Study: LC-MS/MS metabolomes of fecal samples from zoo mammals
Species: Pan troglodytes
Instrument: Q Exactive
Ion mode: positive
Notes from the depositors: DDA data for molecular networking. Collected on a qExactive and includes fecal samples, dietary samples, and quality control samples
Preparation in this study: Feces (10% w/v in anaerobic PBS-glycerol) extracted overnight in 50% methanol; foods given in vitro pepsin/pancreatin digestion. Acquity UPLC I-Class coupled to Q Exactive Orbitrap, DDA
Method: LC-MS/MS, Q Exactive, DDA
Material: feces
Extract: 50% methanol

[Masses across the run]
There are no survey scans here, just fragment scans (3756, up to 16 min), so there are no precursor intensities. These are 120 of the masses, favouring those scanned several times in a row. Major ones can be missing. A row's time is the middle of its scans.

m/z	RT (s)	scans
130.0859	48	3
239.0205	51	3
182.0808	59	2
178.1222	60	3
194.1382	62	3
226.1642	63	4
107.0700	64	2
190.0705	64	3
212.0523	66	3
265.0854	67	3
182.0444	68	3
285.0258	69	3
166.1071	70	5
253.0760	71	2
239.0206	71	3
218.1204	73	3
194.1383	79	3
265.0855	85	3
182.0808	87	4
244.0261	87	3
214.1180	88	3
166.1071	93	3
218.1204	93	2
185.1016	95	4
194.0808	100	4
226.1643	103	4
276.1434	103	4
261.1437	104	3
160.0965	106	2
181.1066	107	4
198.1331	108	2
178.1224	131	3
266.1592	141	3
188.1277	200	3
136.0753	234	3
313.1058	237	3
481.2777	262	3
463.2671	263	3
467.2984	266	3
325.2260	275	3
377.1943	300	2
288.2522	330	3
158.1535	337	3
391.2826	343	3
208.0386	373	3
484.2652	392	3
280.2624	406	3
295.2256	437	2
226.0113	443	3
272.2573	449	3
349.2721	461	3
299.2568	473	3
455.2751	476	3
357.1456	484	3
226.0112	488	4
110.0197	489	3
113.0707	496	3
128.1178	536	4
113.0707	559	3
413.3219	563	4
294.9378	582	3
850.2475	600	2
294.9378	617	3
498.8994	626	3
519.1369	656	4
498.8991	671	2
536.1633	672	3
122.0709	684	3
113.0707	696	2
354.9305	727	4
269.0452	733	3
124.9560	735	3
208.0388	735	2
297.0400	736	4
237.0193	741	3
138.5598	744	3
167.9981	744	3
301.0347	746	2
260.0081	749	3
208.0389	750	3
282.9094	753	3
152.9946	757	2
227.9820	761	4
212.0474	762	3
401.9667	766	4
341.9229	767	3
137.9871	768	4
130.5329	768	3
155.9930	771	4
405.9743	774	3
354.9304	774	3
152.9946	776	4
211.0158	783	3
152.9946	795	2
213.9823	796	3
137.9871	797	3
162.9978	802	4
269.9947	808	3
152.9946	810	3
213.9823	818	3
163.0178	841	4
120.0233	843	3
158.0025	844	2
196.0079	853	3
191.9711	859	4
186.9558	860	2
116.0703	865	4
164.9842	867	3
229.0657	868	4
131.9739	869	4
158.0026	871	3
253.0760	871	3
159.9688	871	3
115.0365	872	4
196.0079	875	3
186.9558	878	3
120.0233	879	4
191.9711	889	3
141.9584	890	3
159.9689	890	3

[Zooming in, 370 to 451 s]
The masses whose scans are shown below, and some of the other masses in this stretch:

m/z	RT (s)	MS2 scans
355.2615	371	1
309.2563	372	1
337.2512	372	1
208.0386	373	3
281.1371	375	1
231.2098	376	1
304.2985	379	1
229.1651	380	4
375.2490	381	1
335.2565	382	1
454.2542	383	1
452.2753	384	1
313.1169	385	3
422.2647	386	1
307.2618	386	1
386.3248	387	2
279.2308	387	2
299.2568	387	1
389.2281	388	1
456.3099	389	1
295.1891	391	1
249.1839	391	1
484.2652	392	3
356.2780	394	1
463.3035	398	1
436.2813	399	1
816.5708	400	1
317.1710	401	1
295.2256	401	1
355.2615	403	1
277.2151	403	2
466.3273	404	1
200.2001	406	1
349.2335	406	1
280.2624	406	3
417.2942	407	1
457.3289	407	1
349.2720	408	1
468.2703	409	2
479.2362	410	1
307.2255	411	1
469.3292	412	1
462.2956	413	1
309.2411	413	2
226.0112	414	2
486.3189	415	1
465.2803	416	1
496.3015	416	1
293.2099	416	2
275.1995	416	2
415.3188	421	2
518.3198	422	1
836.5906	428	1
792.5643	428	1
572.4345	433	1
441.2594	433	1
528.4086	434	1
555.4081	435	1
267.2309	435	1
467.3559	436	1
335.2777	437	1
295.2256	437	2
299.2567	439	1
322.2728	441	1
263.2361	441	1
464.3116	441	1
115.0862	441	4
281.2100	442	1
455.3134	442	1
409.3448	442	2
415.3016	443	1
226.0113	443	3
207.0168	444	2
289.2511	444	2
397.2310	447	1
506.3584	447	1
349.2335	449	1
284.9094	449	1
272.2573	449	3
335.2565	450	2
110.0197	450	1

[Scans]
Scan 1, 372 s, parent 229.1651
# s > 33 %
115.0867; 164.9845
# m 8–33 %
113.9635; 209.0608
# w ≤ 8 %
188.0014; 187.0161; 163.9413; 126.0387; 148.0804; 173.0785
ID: Ion formula C10H21N4O2+; adduct and structure open.
Assigned peaks:
- 115.0867 C5H11N2O+

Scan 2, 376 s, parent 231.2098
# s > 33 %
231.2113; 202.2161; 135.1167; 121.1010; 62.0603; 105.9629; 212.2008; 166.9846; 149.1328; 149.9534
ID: Ion formula probably C17H27+.

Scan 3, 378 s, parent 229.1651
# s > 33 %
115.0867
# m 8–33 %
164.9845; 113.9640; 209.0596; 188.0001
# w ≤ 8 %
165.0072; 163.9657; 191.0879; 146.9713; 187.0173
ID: Ion formula C10H21N4O2+; adduct and structure open.
Assigned peaks:
- 115.0867 C5H11N2O+

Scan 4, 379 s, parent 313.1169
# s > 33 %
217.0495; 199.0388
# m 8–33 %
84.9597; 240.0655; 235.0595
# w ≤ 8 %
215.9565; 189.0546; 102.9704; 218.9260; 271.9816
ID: Best formula C17H16N2O4 as [M+H]+; not identified further.
Assigned peaks:
- 199.0388 C12H7O3+
- 217.0495 C12H9O4+
- 240.0655 C14H10NO3+

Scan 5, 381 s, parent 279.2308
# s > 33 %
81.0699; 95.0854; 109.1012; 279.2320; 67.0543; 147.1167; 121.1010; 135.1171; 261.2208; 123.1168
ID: Ion formula C18H31O2+; adduct and structure open. Class: Fatty Acyls.
Assigned peaks:
- 67.0543 C5H7+
- 81.0699 C6H9+
- 95.0854 C7H11+
- 109.1012 C8H13+
- 121.1010 C9H13+
- 123.1168 C9H15+
- 135.1171 C10H15+
- 147.1167 C11H15+
- 261.2208 C18H29O+
- 279.2320 C18H31O2+ (precursor)

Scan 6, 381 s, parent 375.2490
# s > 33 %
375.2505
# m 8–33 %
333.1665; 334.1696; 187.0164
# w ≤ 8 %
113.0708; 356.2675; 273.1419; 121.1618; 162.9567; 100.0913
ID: Ion formula probably C21H36NaO4+. This scan alone may not settle the call.

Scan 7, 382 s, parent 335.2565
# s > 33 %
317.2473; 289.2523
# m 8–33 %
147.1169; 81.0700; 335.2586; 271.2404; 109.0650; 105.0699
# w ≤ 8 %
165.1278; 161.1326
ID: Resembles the [M+H]+ spectrum of Steviol (C=C1CC23CCC4C(C)(C(=O)O)CCCC4(C)C2CCC1(O)C3, m/z 319.2268); the precursor differs by +CH4. 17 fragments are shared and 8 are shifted. Ion C21H35O3+, neutral C21H34O3. Treat the relationship as a lead only.
Assigned peaks:
- 81.0700 C6H9+
- 147.1169 C11H15+
- 161.1326 C12H17+
- 165.1278 C11H17O+
- 289.2523 C20H33O+
- 317.2473 C21H33O2+
- 335.2586 C21H35O3+ (precursor)

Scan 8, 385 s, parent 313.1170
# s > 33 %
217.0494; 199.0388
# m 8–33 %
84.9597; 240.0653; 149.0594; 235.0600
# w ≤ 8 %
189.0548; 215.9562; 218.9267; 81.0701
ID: Formula only (level 4): C17H16N2O4, [M+H]+.
Assigned peaks:
- 149.0594 C9H9O2+
- 189.0548 C11H9O3+
- 199.0388 C12H7O3+
- 217.0494 C12H9O4+
- 240.0653 C14H10NO3+

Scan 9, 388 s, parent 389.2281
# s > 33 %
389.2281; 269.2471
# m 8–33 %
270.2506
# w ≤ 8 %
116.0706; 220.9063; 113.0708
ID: Ion formula probably C21H34NaO5+.
Assigned peaks:
- 269.2471 C17H33O2+
- 389.2281 C21H34NaO5+ (precursor)

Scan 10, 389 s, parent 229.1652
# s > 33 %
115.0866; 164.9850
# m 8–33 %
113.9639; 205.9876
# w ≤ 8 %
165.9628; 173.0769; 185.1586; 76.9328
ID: Ion formula C10H21N4O2+; adduct and structure open.
Assigned peaks:
- 115.0866 C5H11N2O+

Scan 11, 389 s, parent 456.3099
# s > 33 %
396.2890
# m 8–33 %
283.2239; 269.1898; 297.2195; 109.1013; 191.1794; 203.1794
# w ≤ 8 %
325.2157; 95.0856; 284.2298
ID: Fragments with one fitting formula: 109.1013 C8H13+, 95.0856 C7H11+. Tentative formulas, best first: C28H42NO4+ 0.34.

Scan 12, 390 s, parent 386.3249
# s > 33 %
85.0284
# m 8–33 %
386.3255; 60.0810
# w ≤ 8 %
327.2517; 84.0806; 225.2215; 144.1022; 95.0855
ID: Level 3: CAR 15:0 | C22H43NO4 | [M+H]+. Branching and the place of the chain on the backbone are not determined.
Assigned peaks:
- 60.0810 C3H10N+
- 84.0806 C5H10N+
- 85.0284 C4H5O2+
- 386.3255 C22H44NO4+ (precursor)

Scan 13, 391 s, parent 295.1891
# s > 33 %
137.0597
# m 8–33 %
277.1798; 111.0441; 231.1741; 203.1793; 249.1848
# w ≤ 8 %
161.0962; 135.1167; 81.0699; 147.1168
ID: Ion C17H27O4+, likely [M+H]+ of C17H26O4; structure open.
Assigned peaks:
- 81.0699 C6H9+
- 111.0441 C6H7O2+
- 135.1167 C10H15+
- 137.0597 C8H9O2+
- 147.1168 C11H15+
- 161.0962 C11H13O+
- 203.1793 C15H23+
- 231.1741 C16H23O+
- 249.1848 C16H25O2+
- 277.1798 C17H25O3+

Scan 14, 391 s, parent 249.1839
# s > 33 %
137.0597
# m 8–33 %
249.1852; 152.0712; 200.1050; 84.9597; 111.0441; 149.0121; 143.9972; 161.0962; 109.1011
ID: Ion formula C16H25O2+; adduct and structure open.
Assigned peaks:
- 109.1011 C8H13+
- 111.0441 C6H7O2+
- 137.0597 C8H9O2+
- 161.0962 C11H13O+
- 249.1852 C16H25O2+ (precursor)

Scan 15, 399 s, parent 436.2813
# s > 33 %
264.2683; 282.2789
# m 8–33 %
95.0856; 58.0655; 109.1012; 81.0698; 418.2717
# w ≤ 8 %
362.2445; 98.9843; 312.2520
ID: Tentatively the lipid LPE O-16:2 (C21H42NO6P, [M+H]+).
Assigned peaks:
- 58.0655 C3H8N+
- 81.0698 C6H9+
- 95.0856 C7H11+
- 98.9843 H4O4P+
- 109.1012 C8H13+
- 264.2683 C18H34N+
- 282.2789 C18H36NO+
- 362.2445 C18H37NO4P+
- 418.2717 C21H41NO5P+

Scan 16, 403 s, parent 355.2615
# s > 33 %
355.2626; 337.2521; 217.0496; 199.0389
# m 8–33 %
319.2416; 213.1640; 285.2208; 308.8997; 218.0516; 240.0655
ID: Ion C24H35O2+, likely [M+H-2H2O]+ of C24H38O4; structure open.
Chance of each structure for C24H38O4 [M+H-2H2O]+:
- Apocholic acid, CC(CCC(=O)O)C1CCC2=C3CCC4CC(O)CCC4(C)C3CC(O)C21C, p=0.22
- 3a,7k-chenodeoxy-cholic-acid, CC(CCC(=O)O)C1CCC2C3C(=O)CC4CC(O)CCC4(C)C3CCC12C, p=0.06
- not listed, p=0.72
Assigned peaks:
- 213.1640 C16H21+
- 285.2208 C20H29O+
- 319.2416 C24H31+
- 337.2521 C24H33O+
- 355.2626 C24H35O2+ (precursor)

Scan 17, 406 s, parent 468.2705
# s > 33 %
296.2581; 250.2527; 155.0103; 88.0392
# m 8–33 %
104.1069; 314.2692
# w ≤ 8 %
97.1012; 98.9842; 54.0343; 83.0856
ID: Tentatively the lipid LPS O-15:1 (C21H42NO8P, [M+H]+).
Assigned peaks:
- 54.0343 C3H4N+
- 83.0856 C6H11+
- 88.0392 C3H6NO2+
- 97.1012 C7H13+
- 98.9842 H4O4P+
- 104.1069 C5H14NO+
- 155.0103 C3H8O5P+
- 250.2527 C17H32N+
- 296.2581 C18H34NO2+
- 314.2692 C18H36NO3+

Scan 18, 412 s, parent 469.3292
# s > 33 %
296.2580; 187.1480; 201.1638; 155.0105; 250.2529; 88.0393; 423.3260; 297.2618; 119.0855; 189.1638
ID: Ion C30H45O4+, likely [M+H]+ of C30H44O4; structure open. Class: Prenol lipids.
Assigned peaks:
- 119.0855 C9H11+
- 187.1480 C14H19+
- 189.1638 C14H21+
- 201.1638 C15H21+
- 423.3260 C29H43O2+

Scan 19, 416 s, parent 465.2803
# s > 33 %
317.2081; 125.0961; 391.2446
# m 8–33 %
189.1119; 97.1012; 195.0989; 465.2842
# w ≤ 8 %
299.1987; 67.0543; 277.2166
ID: Fragments with one fitting formula: 125.0961 C8H13O+, 97.1012 C7H13+, 67.0543 C5H7+. Tentative formulas, best first: C24H42NaO7+ 0.48.

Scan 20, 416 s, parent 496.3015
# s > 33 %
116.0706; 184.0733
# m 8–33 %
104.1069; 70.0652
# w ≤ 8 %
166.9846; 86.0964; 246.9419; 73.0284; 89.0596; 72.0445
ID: Ion formula probably C23H47NO8P+. Class: Glycerophospholipids.
Assigned peaks:
- 70.0652 C4H8N+
- 104.1069 C5H14NO+
- 116.0706 C5H10NO2+
- 184.0733 C5H15NO4P+

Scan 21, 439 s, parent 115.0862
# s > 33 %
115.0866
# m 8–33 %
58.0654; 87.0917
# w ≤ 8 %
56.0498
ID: Ion C5H11N2O+, likely [M+H]+ of C5H10N2O; structure open.
Chance of each structure for C5H10N2O [M+H]+:
- 1,3-Dimethyl-2-imidazolidinone, CN1CCN(C)C1=O, p=0.34
- 1-methylpiperazin-2-one, CN1CCNCC1=O, p=0.07
- not listed, p=0.59
Assigned peaks:
- 56.0498 C3H6N+
- 58.0654 C3H8N+
- 87.0917 C4H11N2+
- 115.0866 C5H11N2O+ (precursor)

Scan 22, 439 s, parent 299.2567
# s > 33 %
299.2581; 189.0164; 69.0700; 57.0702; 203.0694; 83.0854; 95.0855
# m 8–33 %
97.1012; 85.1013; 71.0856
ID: Ion formula C18H35O3+; adduct and structure open.
Assigned peaks:
- 57.0702 C4H9+
- 69.0700 C5H9+
- 71.0856 C5H11+
- 83.0854 C6H11+
- 85.1013 C6H13+
- 95.0855 C7H11+
- 97.1012 C7H13+
- 299.2581 C18H35O3+ (precursor)

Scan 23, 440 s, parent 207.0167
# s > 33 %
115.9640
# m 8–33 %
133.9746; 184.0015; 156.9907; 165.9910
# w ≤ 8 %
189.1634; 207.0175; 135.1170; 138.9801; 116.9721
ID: Reads as inorganic or metal-containing ion.

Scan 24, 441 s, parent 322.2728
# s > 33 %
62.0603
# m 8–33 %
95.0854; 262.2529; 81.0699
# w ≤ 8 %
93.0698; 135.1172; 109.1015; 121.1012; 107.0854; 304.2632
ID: Tentatively the lipid NAE 18:3 (C20H35NO2, [M+H]+).
Assigned peaks:
- 62.0603 C2H8NO+
- 81.0699 C6H9+
- 93.0698 C7H9+
- 95.0854 C7H11+
- 107.0854 C8H11+
- 109.1015 C8H13+
- 121.1012 C9H13+
- 135.1172 C10H15+
- 262.2529 C18H32N+
- 304.2632 C20H34NO+

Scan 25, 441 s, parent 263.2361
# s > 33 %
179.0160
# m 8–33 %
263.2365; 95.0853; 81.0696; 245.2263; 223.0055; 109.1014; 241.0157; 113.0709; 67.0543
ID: Ion formula C18H31O+; adduct and structure open.

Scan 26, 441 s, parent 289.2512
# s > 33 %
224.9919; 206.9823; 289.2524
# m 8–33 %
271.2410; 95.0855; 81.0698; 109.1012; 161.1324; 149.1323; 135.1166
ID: Ion formula C20H33O+; adduct and structure open.
Assigned peaks:
- 81.0698 C6H9+
- 95.0855 C7H11+
- 109.1012 C8H13+
- 135.1166 C10H15+
- 149.1323 C11H17+
- 161.1324 C12H17+
- 271.2410 C20H31+
- 289.2524 C20H33O+ (precursor)

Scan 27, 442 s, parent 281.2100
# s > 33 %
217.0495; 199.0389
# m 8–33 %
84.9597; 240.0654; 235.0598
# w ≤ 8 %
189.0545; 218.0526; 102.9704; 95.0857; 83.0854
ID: Ion formula C17H29O3+; adduct and structure open. This scan alone may not settle the call. Much of the strong signal is not assigned to this ion.

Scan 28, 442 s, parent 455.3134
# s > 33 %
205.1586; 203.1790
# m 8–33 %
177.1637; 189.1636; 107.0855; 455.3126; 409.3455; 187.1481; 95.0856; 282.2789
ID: Ion formula C29H43O4+; adduct and structure open. This scan alone may not settle the call.
Assigned peaks:
- 95.0856 C7H11+
- 107.0855 C8H11+
- 177.1637 C13H21+
- 187.1481 C14H19+
- 189.1636 C14H21+
- 203.1790 C15H23+
- 205.1586 C14H21O+
- 455.3126 C29H43O4+ (precursor)

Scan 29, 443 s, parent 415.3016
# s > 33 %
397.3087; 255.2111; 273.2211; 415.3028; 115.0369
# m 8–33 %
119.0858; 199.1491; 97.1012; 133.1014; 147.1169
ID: Ion formula probably C21H44NaO6+. This scan alone may not settle the call.
Assigned peaks:
- 97.1012 C7H13+
- 115.0369 C3H8NaO3+
- 119.0858 C9H11+
- 133.1014 C10H13+
- 147.1169 C11H15+
- 199.1491 C15H19+
- 273.2211 C19H29O+
- 415.3028 C21H44NaO6+ (precursor)

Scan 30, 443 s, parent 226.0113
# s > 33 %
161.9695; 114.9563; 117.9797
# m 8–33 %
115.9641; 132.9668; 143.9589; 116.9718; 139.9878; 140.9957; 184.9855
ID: Reads as inorganic or metal-containing ion.

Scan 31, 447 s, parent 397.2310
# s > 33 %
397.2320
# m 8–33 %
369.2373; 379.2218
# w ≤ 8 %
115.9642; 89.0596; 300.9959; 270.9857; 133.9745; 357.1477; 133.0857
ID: Precursor loses H2O to 379.2218, CO to 369.2373. Tentative formulas, best first: C20H33N2O6+ 0.84. Top candidate: [M+H]+ of C20H32N2O6. Under C20H33N2O6+: fragments: 379.2218 C20H31N2O5+, 369.2373 C19H33N2O5+, 133.0857 C6H13O3+, 89.0596 C4H9O2+.

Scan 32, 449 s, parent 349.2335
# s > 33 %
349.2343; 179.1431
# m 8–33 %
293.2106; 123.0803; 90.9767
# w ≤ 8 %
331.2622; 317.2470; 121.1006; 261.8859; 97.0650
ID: Ion formula probably C19H34NaO4+. This ion alone may not settle the call.
Assigned peaks:
- 97.0650 C6H9O+
- 121.1006 C9H13+
- 123.0803 C8H11O+
- 179.1431 C12H19O+
- 293.2106 C18H29O3+
- 349.2343 C19H34NaO4+ (precursor)

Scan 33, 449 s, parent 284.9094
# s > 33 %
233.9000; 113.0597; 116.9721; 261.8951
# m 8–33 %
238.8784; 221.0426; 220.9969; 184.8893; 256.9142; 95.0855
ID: Reads as inorganic or metal-containing ion.

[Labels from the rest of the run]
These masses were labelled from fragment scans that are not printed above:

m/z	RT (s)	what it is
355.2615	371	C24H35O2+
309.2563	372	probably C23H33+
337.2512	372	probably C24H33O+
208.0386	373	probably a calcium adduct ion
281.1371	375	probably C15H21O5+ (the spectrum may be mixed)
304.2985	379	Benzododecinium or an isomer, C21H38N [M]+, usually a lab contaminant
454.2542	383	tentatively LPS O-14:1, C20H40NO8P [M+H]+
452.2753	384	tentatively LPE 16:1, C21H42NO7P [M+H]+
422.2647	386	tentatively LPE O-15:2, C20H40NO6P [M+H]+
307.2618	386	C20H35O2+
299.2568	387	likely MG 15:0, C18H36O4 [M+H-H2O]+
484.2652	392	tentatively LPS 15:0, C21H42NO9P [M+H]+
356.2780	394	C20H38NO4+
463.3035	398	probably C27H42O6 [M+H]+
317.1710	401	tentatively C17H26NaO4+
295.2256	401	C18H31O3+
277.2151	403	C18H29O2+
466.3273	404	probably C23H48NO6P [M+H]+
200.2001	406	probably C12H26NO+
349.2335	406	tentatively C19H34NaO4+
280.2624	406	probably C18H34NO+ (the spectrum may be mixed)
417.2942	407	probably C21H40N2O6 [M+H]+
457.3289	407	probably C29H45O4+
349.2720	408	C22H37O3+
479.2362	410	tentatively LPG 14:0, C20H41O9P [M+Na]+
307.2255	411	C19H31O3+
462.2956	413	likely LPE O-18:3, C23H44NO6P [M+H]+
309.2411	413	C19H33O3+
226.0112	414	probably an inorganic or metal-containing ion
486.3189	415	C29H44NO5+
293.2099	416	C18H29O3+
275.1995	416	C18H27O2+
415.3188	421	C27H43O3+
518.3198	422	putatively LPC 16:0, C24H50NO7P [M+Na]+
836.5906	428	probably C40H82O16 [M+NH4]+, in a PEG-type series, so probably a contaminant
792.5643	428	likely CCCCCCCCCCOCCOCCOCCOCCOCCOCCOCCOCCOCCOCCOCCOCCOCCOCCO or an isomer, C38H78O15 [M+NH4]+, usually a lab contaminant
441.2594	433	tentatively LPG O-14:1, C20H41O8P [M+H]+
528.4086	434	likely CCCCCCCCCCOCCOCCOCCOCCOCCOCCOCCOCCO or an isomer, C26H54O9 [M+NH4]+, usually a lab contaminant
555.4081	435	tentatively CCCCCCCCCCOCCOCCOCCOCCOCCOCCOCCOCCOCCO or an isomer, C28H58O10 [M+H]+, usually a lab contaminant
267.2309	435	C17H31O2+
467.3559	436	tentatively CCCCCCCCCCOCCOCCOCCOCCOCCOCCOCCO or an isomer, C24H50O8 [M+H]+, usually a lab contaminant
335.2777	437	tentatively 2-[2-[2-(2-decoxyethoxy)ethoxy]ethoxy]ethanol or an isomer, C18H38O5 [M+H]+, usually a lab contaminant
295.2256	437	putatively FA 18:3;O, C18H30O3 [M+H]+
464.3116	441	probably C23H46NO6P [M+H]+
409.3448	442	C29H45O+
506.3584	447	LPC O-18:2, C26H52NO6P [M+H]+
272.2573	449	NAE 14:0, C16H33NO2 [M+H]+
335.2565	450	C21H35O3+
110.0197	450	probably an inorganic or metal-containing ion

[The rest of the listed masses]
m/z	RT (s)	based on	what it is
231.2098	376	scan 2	tentatively C17H27+
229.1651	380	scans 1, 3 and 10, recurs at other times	C10H21N4O2+ (perhaps background, or a peak's tail)
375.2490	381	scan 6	tentatively C21H36NaO4+
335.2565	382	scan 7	probably C21H34O3 [M+H]+
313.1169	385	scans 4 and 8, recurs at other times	probably C17H16N2O4 [M+H]+ (perhaps background, or a peak's tail)
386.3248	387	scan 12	CAR 15:0, C22H43NO4 [M+H]+
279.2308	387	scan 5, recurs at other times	C18H31O2+ (perhaps background, or a peak's tail)
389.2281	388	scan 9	tentatively C21H34NaO5+
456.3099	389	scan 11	unknown
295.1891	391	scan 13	probably C17H26O4 [M+H]+
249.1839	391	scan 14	C16H25O2+
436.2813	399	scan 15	tentatively LPE O-16:2, C21H42NO6P [M+H]+
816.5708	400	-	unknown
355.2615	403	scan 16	probably C24H38O4 [M+H-2H2O]+
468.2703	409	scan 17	tentatively LPS O-15:1, C21H42NO8P [M+H]+
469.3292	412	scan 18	probably C30H44O4 [M+H]+
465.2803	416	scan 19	unknown
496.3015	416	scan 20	tentatively C23H47NO8P+
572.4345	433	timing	probably [M+NH4]+ of the molecule that gives 555.4081 (tentatively CCCCCCCCCCOCCOCCOCCOCCOCCOCCOCCOCCOCCO or an isomer), usually a lab contaminant
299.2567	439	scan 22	C18H35O3+
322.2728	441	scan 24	tentatively NAE 18:3, C20H35NO2 [M+H]+
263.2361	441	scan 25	probably C18H31O+
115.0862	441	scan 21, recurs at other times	probably C5H10N2O [M+H]+ (perhaps background, or a peak's tail)
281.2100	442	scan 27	probably C17H29O3+ (the spectrum may be mixed)
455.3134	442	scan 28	probably C29H43O4+
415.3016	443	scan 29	tentatively C21H44NaO6+
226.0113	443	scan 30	probably an inorganic or metal-containing ion
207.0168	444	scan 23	probably an inorganic or metal-containing ion
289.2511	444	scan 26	C20H33O+
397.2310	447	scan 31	unknown
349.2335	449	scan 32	tentatively C19H34NaO4+
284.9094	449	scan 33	probably an inorganic or metal-containing ion

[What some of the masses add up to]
- At 435 s, 2 masses probably come from one molecule, tentatively CCCCCCCCCCOCCOCCOCCOCCOCCOCCOCCOCCOCCO or an isomer (C28H58O10), usually a lab contaminant: 555.4081 [M+H]+ and 572.4345 [M+NH4]+.